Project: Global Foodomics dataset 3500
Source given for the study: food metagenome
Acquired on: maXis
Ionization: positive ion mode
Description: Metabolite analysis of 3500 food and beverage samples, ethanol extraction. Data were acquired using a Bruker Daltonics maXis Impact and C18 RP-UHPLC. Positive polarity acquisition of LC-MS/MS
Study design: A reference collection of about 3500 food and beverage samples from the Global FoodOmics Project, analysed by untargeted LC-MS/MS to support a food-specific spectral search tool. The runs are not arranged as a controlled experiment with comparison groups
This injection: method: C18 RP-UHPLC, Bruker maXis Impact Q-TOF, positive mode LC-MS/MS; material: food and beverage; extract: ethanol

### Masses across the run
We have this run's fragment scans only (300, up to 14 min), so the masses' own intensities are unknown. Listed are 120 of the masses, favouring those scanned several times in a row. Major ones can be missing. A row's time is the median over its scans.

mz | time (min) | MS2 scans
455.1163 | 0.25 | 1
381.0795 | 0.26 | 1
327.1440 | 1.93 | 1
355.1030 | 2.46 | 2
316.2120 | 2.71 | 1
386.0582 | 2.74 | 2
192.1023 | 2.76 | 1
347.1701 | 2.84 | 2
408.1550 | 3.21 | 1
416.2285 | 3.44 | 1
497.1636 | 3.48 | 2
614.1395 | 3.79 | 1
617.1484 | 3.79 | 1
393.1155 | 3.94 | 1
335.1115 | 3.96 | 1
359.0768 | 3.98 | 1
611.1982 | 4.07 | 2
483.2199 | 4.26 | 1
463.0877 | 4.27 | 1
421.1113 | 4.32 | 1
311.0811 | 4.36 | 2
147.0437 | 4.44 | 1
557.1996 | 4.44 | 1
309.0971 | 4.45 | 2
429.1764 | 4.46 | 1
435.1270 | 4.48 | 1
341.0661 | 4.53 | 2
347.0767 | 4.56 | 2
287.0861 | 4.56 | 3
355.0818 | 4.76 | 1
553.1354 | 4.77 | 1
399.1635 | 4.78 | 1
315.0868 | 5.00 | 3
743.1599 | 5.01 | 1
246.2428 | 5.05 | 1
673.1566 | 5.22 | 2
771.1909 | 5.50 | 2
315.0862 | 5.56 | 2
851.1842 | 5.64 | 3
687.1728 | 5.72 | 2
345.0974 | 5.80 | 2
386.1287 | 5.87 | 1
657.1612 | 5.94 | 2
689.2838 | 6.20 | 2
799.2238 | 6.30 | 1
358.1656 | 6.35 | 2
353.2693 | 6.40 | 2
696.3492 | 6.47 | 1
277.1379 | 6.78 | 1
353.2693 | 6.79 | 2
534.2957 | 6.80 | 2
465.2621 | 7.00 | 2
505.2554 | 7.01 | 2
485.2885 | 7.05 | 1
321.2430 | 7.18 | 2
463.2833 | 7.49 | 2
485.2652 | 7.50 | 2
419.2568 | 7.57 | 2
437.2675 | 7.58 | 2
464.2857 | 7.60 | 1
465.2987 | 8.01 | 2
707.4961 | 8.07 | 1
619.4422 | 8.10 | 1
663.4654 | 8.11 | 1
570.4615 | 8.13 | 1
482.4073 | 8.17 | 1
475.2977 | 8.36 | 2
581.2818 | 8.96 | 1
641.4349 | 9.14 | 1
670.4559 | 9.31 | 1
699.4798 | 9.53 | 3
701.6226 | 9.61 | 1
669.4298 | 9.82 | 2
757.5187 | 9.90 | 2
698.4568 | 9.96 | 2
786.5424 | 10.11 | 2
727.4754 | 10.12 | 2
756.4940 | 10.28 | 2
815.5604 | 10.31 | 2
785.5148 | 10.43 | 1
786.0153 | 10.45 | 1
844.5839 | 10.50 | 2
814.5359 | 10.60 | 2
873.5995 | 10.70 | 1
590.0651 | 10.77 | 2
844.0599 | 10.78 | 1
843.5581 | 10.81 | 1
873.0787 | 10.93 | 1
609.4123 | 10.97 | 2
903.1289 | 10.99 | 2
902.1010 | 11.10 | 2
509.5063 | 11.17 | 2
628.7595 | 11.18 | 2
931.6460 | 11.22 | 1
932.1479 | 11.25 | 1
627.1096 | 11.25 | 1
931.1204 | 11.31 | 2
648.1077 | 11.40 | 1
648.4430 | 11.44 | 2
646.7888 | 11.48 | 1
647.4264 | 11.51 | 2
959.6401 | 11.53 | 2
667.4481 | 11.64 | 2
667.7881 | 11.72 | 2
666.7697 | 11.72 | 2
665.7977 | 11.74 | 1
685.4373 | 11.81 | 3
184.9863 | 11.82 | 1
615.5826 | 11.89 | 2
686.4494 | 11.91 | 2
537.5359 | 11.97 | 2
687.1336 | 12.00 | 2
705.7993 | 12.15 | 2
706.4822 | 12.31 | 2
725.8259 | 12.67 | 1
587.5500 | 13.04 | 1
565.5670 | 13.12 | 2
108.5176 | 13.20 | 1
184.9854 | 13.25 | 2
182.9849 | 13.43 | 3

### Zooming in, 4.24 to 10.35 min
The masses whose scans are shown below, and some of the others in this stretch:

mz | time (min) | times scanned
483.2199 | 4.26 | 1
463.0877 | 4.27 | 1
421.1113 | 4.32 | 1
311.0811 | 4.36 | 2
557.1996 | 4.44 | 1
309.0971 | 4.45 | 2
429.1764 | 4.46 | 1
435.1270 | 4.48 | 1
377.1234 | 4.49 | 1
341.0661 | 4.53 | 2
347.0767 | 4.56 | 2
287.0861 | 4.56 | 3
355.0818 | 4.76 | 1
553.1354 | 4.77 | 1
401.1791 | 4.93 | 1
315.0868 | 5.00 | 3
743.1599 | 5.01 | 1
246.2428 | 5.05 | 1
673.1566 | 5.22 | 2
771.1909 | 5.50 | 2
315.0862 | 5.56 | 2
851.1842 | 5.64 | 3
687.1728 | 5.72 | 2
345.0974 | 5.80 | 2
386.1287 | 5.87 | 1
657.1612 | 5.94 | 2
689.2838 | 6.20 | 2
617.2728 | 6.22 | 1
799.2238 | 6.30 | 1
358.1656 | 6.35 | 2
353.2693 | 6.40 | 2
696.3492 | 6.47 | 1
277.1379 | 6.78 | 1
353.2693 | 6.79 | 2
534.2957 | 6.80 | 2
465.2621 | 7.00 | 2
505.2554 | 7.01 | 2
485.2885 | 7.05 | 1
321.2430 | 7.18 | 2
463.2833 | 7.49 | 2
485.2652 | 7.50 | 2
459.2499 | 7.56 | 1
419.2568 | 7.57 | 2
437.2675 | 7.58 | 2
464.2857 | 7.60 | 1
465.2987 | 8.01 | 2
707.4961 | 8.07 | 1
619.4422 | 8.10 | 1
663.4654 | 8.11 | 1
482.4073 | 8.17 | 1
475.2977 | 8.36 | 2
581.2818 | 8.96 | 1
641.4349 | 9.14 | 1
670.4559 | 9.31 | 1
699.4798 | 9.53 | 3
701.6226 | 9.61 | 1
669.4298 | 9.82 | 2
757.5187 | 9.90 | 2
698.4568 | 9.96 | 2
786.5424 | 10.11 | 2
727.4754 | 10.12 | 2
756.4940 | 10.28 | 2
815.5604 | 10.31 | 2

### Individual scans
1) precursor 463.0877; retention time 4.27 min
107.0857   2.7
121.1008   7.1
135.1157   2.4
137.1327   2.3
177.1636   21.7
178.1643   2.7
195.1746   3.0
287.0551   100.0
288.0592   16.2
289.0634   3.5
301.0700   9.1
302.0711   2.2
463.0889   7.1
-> [M+H]+ of C21H18O12; probably Luteolin 7-glucuronide, O=C(O)C1OC(Oc2cc(O)c3c(=O)cc(-c4ccc(O)c(O)c4)oc3c2)C(O)C(O)C1O or a near isomer.
Assigned peaks:
  121.1008: C9H13+
  287.0551: C15H11O6+ (loss of C6H8O6)
  301.0700: C16H13O6+ (loss of C5H6O6)
  463.0889: C21H19O12+ (precursor)

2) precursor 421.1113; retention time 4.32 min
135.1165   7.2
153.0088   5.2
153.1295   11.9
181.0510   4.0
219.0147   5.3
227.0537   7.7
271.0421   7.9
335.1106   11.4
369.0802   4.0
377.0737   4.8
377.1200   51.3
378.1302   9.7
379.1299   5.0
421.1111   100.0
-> Ion C18H22NaO10+, likely [M+Na]+ of C18H22O10; structure open. This scan alone may not settle the call.
Assigned peaks:
  135.1165: C10H15+
  271.0421: C9H12NaO8+ (loss of C9H10O2)
  335.1106: C15H20NaO7+ (loss of C3H2O3)
  377.1200: C17H22NaO8+ (loss of CO2)
  421.1111: C18H22NaO10+ (precursor)

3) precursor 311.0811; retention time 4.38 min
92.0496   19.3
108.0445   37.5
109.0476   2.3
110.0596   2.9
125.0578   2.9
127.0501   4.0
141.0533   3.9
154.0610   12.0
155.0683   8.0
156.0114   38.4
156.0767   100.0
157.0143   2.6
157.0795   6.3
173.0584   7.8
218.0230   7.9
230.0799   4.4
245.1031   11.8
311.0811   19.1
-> Likely Sulfadimethoxine, COc1cc(NS(=O)(=O)c2ccc(N)cc2)nc(OC)n1 (C12H14N4O4S, [M+H]+).
Assigned peaks:
  92.0496: C6H6N+ (*c1ccc(N)cc1)
  108.0445: C6H6NO+
  154.0610: C6H8N3O2+ (*Nc1cc(OC)nc(OC)n1)
  156.0114: C6H6NO2S+ (*S(=O)(=O)c1ccc(N)cc1)
  156.0767: C6H10N3O2+ (*Nc1cc(OC)nc(OC)n1)
  218.0230: C6H8N3O4S+ (*S(=O)(=O)Nc1cc(OC)nc(OC)n1)
  245.1031: C12H13N4O2+ (loss of H2O2S)
  311.0811: C12H15N4O4S+ (precursor)
Structure candidates for C12H14N4O4S [M+H]+, most likely first:
  Sulfadimethoxine, COc1cc(NS(=O)(=O)c2ccc(N)cc2)nc(OC)n1: 0.79
  sulphamoprine, COc1cc(OC)nc(NS(=O)(=O)c2ccc(N)cc2)n1: 0.09
  Sulfadoxine, COc1ncnc(NS(=O)(=O)c2ccc(N)cc2)c1OC: 0.05
  other: 0.07

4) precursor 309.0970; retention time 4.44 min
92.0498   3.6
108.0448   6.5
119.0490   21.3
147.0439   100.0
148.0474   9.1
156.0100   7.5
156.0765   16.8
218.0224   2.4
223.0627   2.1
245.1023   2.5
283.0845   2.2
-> Ion formula probably C15H17O7+.
Assigned peaks:
  119.0490: C8H7O+ (loss of C7H10O6)
  147.0439: C9H7O2+ (loss of C6H10O5)

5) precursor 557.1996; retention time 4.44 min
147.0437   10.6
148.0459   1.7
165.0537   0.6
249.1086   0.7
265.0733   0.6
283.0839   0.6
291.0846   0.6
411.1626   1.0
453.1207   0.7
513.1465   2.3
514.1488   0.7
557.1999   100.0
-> Ion C27H34NaO11+, likely [M+Na]+ of C27H34O11; structure open.
Assigned peaks:
  147.0437: C9H7O2+
  165.0537: C9H9O3+
  249.1086: C12H18NaO4+
  291.0846: C13H16NaO6+
  411.1626: C18H28NaO9+ (loss of C9H6O2)
  557.1999: C27H34NaO11+ (precursor)
Structure candidates for C27H34O11 [M+Na]+, most likely first:
  O=C(O)CC1CCC(=O)C1CC=CCCOC1OC(COC(=O)C=Cc2ccc(O)cc2)C(O)C(O)C1O (in silico): 0.14
  other: 0.86

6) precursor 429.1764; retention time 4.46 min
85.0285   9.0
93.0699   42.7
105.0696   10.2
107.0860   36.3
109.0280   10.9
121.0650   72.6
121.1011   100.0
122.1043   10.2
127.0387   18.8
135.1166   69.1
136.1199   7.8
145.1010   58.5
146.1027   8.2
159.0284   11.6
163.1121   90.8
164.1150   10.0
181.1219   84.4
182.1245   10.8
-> Ion C20H29O10+, likely [M+H]+ of C20H28O10; structure open.
Assigned peaks:
  85.0285: C4H5O2+
  93.0699: C7H9+
  105.0696: C8H9+
  107.0860: C8H11+
  109.0280: C6H5O2+
  121.0650: C8H9O+
  121.1011: C9H13+
  127.0387: C6H7O3+
  135.1166: C10H15+
  145.1010: C11H13+
  159.0284: C6H7O5+
  163.1121: C11H15O+
  181.1219: C11H17O2+

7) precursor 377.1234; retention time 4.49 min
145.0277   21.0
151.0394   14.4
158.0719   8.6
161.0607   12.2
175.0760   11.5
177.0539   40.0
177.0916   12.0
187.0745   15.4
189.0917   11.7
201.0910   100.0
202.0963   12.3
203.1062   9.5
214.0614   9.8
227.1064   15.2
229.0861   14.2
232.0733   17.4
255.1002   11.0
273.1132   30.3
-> Ion C19H21O8+, likely [M+H]+ of C19H20O8; structure open.
Assigned peaks:
  145.0277: C9H5O2+
  151.0394: C8H7O3+
  175.0760: C11H11O2+
  177.0539: C10H9O3+
  177.0916: C11H13O2+
  187.0745: C12H11O2+ (loss of C7H10O6)
  189.0917: C12H13O2+ (loss of C7H8O6)
  201.0910: C13H13O2+ (loss of C6H8O6)
  203.1062: C13H15O2+ (loss of C6H6O6)
  227.1064: C15H15O2+ (loss of C4H6O6)
  229.0861: C14H13O3+ (loss of C5H8O5)
  232.0733: C13H12O4+•

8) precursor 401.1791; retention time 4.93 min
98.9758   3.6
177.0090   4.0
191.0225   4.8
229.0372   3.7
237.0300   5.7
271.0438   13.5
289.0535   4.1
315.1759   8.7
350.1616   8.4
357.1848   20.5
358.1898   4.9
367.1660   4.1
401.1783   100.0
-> Ion formula probably C17H30NaO9+.

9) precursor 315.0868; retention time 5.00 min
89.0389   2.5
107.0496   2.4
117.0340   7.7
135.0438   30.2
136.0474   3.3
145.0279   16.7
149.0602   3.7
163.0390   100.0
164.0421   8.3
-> Ion C17H15O6+, likely [M+H]+ of C17H14O6; structure open.
Assigned peaks:
  117.0340: C8H5O+ (loss of C9H10O5)
  135.0438: C8H7O2+ (loss of C9H8O4)
  145.0279: C9H5O2+ (loss of C8H10O4)
  163.0390: C9H7O3+ (loss of C8H8O3)
Structure candidates for C17H14O6 [M+H]+, most likely first:
  3,4-Dihydroxycinnamoyl-(Z)-2-(3,4-dihydroxyphenyl)ethenol, O=C(C=Cc1ccc(O)c(O)c1)OC=Cc1ccc(O)c(O)c1: 0.27
  O=C(C=Cc1ccc(O)c(O)c1)Cc1ccc(O)cc1C(=O)O: 0.06
  O=C(C=Cc1ccc(O)c(O)c1)OC=Cc1cc(O)cc(O)c1: 0.04
  other: 0.63

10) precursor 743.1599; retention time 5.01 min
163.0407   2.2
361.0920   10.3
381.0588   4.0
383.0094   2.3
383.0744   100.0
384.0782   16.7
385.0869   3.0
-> Ion formula probably C36H32NaO16+.
Assigned peaks:
  361.0920: C18H17O8+
  383.0744: C18H16NaO8+

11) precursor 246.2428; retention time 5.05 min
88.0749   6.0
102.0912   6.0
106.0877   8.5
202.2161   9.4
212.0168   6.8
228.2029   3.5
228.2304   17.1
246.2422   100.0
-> Ion formula C14H32NO2+; adduct and structure open. This scan alone may not settle the call.

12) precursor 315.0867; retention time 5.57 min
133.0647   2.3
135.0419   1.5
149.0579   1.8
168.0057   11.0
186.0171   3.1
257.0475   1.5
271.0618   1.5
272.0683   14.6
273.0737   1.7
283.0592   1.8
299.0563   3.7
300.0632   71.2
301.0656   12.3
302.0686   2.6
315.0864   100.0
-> Ion formula C17H15O6+; adduct and structure open. This scan alone may not settle the call.
Assigned peaks:
  168.0057: C7H4O5+•
  272.0683: C15H12O5+•
  300.0632: C16H12O6+•
  315.0864: C17H15O6+ (precursor)

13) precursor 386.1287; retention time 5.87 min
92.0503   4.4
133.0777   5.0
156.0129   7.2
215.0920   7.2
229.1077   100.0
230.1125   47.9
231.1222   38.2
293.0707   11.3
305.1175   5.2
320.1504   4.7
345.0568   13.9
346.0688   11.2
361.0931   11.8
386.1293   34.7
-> Ion formula probably C18H20N5O3S+. This spectrum alone may not be enough to confirm it.
Assigned peaks:
  92.0503: C6H6N+
  215.0920: C11H11N4O+ (loss of C7H9NO2S)
  229.1077: C12H13N4O+ (loss of C6H7NO2S)
  293.0707: C12H13N4O3S+ (loss of C6H7N)
  320.1504: C18H18N5O+ (loss of H2O2S)
  386.1293: C18H20N5O3S+ (precursor)

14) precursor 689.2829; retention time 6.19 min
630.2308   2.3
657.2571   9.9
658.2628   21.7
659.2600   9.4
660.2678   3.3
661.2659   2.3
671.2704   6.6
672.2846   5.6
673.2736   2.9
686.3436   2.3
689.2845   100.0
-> Neutral losses: H2O to 671.2704. Tentative formulas, best first: C39H42N2NaO8+ 0.48; C36H41N4O10+ 0.26.

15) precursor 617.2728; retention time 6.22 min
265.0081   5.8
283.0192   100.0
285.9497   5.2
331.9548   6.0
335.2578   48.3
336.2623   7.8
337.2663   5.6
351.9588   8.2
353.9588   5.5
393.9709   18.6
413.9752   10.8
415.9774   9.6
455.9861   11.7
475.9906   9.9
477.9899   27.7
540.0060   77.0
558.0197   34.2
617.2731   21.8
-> Ion C27H47NaO12P+, likely [M+Na]+ of C27H47O12P; structure open. Some main peaks are unassigned, so the spectrum may be mixed.

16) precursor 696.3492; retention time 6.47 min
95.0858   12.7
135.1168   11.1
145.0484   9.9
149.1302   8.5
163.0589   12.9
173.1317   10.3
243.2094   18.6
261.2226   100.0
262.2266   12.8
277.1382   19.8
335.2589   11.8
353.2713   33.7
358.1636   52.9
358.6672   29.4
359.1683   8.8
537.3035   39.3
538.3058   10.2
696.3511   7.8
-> Fragments with one fitting formula: 135.1168 C10H15+, 95.0858 C7H11+.

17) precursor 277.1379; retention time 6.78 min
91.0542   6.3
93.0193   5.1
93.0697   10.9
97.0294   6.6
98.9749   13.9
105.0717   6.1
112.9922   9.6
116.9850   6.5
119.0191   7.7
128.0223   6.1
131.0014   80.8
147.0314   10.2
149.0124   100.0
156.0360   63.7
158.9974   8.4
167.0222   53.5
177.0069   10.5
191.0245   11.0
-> Reads as calcium adduct ion (CaC11H27NO2S+).

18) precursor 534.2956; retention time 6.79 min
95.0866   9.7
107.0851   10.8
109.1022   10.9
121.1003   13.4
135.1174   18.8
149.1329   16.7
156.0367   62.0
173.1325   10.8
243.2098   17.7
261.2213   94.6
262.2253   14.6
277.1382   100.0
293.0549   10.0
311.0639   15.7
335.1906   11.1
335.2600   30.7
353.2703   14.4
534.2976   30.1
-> Fragments with one fitting formula: 173.1325 C13H17+, 149.1329 C11H17+, 107.0851 C8H11+.

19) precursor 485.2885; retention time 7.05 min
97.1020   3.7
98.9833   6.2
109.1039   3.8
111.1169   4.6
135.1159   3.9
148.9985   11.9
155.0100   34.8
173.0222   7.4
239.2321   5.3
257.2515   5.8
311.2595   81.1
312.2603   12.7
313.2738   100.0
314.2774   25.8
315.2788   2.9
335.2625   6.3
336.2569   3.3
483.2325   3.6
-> Tentatively the lipid LPG 16:0 (C22H45O9P, [M+H]+). This scan alone may not settle the call.
Assigned peaks:
  98.9833: H4O4P+
  111.1169: C8H15+
  155.0100: C3H8O5P+
  313.2738: C19H37O3+ (loss of C3H9O6P)

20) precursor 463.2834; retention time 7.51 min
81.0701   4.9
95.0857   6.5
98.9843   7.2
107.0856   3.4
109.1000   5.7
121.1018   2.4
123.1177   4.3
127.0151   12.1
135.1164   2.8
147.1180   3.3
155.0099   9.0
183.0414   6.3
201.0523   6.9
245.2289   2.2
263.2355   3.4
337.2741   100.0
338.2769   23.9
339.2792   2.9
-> Tentatively CCCCCC=CCC=CCCCCCCCC(=O)OCC(O)COP(=O)(O)OCC or a related isomer (C23H43O7P, [M+H]+).
Assigned peaks:
  81.0701: C6H9+
  95.0857: C7H11+
  98.9843: H4O4P+
  127.0151: C2H8O4P+
  155.0099: C3H8O5P+
  183.0414: C5H12O5P+
  201.0523: C5H14O6P+
  337.2741: C21H37O3+ (loss of C2H7O4P)
Structure candidates for C23H43O7P [M+H]+, most likely first:
  CCCCCC=CCC=CCCCCCCCC(=O)OCC(O)COP(=O)(O)OCC: 0.41
  CCCCCC=CCC=CCCCCCCCC(=O)OC(CO)COP(=O)(O)OCC (in silico): 0.05
  other: 0.54

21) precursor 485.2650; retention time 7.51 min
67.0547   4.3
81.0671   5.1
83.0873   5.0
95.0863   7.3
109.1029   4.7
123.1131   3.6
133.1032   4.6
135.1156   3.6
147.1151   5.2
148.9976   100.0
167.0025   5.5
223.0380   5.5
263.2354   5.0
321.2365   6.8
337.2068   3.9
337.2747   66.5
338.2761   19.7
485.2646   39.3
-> Comes out with scan 20, and the two masses fit one molecule, C23H43O7P, as [M+H]+ there and [M+Na]+ here. Tentatively CCCCCC=CCC=CCCCCCCCC(=O)OCC(O)COP(=O)(O)OCC or a related isomer (C23H43O7P, [M+Na]+).
Assigned peaks:
  67.0547: C5H7+
  95.0863: C7H11+
  148.9976: C2H7NaO4P+
  485.2646: C23H43NaO7P+ (precursor)
Structure candidates for C23H43O7P [M+Na]+, most likely first:
  CCCCCC=CCC=CCCCCCCCC(=O)OCC(O)COP(=O)(O)OCC: 0.35
  CCCCCC=CCC=CCCCCCCCC(=O)OCC(O)COP(=O)(OC)OC (in silico): 0.07
  other: 0.58

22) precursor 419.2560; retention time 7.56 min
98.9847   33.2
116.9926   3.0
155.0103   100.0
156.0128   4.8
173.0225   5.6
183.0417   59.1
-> Ion formula C21H40O6P+; adduct and structure open. This scan alone may not settle the call.
Assigned peaks:
  98.9847: H4O4P+
  155.0103: C3H8O5P+
  183.0417: C5H12O5P+

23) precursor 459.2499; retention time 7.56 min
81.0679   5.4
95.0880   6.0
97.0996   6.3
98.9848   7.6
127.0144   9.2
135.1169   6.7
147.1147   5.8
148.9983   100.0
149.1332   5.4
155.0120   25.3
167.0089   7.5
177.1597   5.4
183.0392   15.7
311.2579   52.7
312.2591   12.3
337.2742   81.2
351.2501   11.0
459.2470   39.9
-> Ion formula probably C21H41NaO7P+. This scan alone may not settle the call.
Assigned peaks:
  135.1169: C10H15+
  148.9983: C2H7NaO4P+
  149.1332: C11H17+
  311.2579: C19H35O3+ (loss of C2H6NaO4P)
  351.2501: C19H36NaO4+ (loss of C2H5O3P)
  459.2470: C21H41NaO7P+ (precursor)

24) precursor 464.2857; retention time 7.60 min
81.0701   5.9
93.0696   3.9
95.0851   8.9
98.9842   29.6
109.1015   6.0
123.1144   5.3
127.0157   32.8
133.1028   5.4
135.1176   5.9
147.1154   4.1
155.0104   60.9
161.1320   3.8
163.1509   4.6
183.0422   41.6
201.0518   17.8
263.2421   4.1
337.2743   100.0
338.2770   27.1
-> Ion formula probably C23H44O7P+. The selected precursor is its M+1 isotope peak.

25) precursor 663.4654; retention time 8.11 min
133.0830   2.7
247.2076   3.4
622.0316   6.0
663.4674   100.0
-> Ion formula probably C33H68NaO11+. Another ion of the same compound would help confirm this.

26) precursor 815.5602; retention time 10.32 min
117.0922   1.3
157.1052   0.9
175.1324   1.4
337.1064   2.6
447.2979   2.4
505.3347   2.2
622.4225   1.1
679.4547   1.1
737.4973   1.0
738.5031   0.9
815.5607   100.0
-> Ion formula probably C48H80O8P+. Another ion of the same compound would help confirm this.

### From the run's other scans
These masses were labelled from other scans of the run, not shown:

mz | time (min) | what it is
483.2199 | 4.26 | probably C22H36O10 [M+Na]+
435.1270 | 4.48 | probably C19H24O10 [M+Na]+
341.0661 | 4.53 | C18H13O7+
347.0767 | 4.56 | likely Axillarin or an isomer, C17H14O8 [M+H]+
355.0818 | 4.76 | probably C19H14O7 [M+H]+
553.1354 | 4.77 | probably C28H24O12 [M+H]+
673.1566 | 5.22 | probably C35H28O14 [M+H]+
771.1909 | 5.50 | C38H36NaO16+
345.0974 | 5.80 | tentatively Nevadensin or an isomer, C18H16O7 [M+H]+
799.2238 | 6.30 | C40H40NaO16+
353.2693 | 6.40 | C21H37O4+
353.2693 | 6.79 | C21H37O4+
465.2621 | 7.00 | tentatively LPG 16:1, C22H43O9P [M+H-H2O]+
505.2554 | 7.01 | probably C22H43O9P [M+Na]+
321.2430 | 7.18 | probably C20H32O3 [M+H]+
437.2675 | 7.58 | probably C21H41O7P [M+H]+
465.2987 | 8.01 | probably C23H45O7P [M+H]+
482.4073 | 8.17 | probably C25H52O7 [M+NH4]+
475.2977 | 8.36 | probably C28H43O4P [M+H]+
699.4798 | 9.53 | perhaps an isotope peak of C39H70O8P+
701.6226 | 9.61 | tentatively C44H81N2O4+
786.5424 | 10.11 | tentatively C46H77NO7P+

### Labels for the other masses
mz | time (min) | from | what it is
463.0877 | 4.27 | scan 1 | likely Luteolin 7-glucuronide or an isomer, C21H18O12 [M+H]+
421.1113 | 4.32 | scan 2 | probably C18H22O10 [M+Na]+
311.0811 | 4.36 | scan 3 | likely Sulfadimethoxine, C12H14N4O4S [M+H]+, often an added standard
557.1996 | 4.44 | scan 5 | probably C27H34O11 [M+Na]+
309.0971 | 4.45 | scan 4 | tentatively C15H17O7+
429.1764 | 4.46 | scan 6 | probably C20H28O10 [M+H]+
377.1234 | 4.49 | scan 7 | probably C19H20O8 [M+H]+
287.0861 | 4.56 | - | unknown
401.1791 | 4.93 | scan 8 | tentatively C17H30NaO9+
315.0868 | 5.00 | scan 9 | probably C17H14O6 [M+H]+
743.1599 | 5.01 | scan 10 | tentatively C36H32NaO16+
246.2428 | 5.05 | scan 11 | probably C14H32NO2+
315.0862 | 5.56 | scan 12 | probably C17H15O6+
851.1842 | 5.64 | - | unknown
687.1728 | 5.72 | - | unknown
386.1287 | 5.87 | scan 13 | tentatively C18H20N5O3S+
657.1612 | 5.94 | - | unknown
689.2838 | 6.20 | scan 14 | unknown
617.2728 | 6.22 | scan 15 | probably C27H47O12P [M+Na]+ (the spectrum may be mixed)
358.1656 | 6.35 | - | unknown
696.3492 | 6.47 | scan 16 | unknown
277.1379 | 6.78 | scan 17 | probably a calcium adduct ion
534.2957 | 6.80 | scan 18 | unknown
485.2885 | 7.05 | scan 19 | tentatively LPG 16:0, C22H45O9P [M+H]+
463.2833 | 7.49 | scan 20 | tentatively CCCCCC=CCC=CCCCCCCCC(=O)OCC(O)COP(=O)(O)OCC or an isomer, C23H43O7P [M+H]+
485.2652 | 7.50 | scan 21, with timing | probably [M+Na]+ of the molecule that gives 463.2833 (tentatively CCCCCC=CCC=CCCCCCCCC(=O)OCC(O)COP(=O)(O)OCC or an isomer)
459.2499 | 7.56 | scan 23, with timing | probably [M+Na]+ of the molecule that gives 437.2675 (C21H41O7P)
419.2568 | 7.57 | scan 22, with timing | probably [M+H-H2O]+ of the molecule that gives 437.2675 (C21H41O7P)
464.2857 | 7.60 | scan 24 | perhaps an isotope peak of C23H44O7P+
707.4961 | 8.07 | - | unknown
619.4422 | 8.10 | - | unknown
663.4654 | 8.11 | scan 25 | tentatively C33H68NaO11+
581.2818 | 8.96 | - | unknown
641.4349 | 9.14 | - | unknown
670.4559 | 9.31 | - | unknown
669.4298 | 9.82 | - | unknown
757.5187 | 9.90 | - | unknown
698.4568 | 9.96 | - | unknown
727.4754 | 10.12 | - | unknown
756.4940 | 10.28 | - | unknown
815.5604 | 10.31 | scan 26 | tentatively C48H80O8P+

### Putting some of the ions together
- At 7.49 min, 2 masses probably come from one molecule, tentatively CCCCCC=CCC=CCCCCCCCC(=O)OCC(O)COP(=O)(O)OCC or an isomer (C23H43O7P): 463.2833 [M+H]+ and 485.2652 [M+Na]+.
- At 7.58 min, 3 masses probably come from one molecule, C21H41O7P: 437.2675 [M+H]+, 459.2499 [M+Na]+ and 419.2568 [M+H-H2O]+.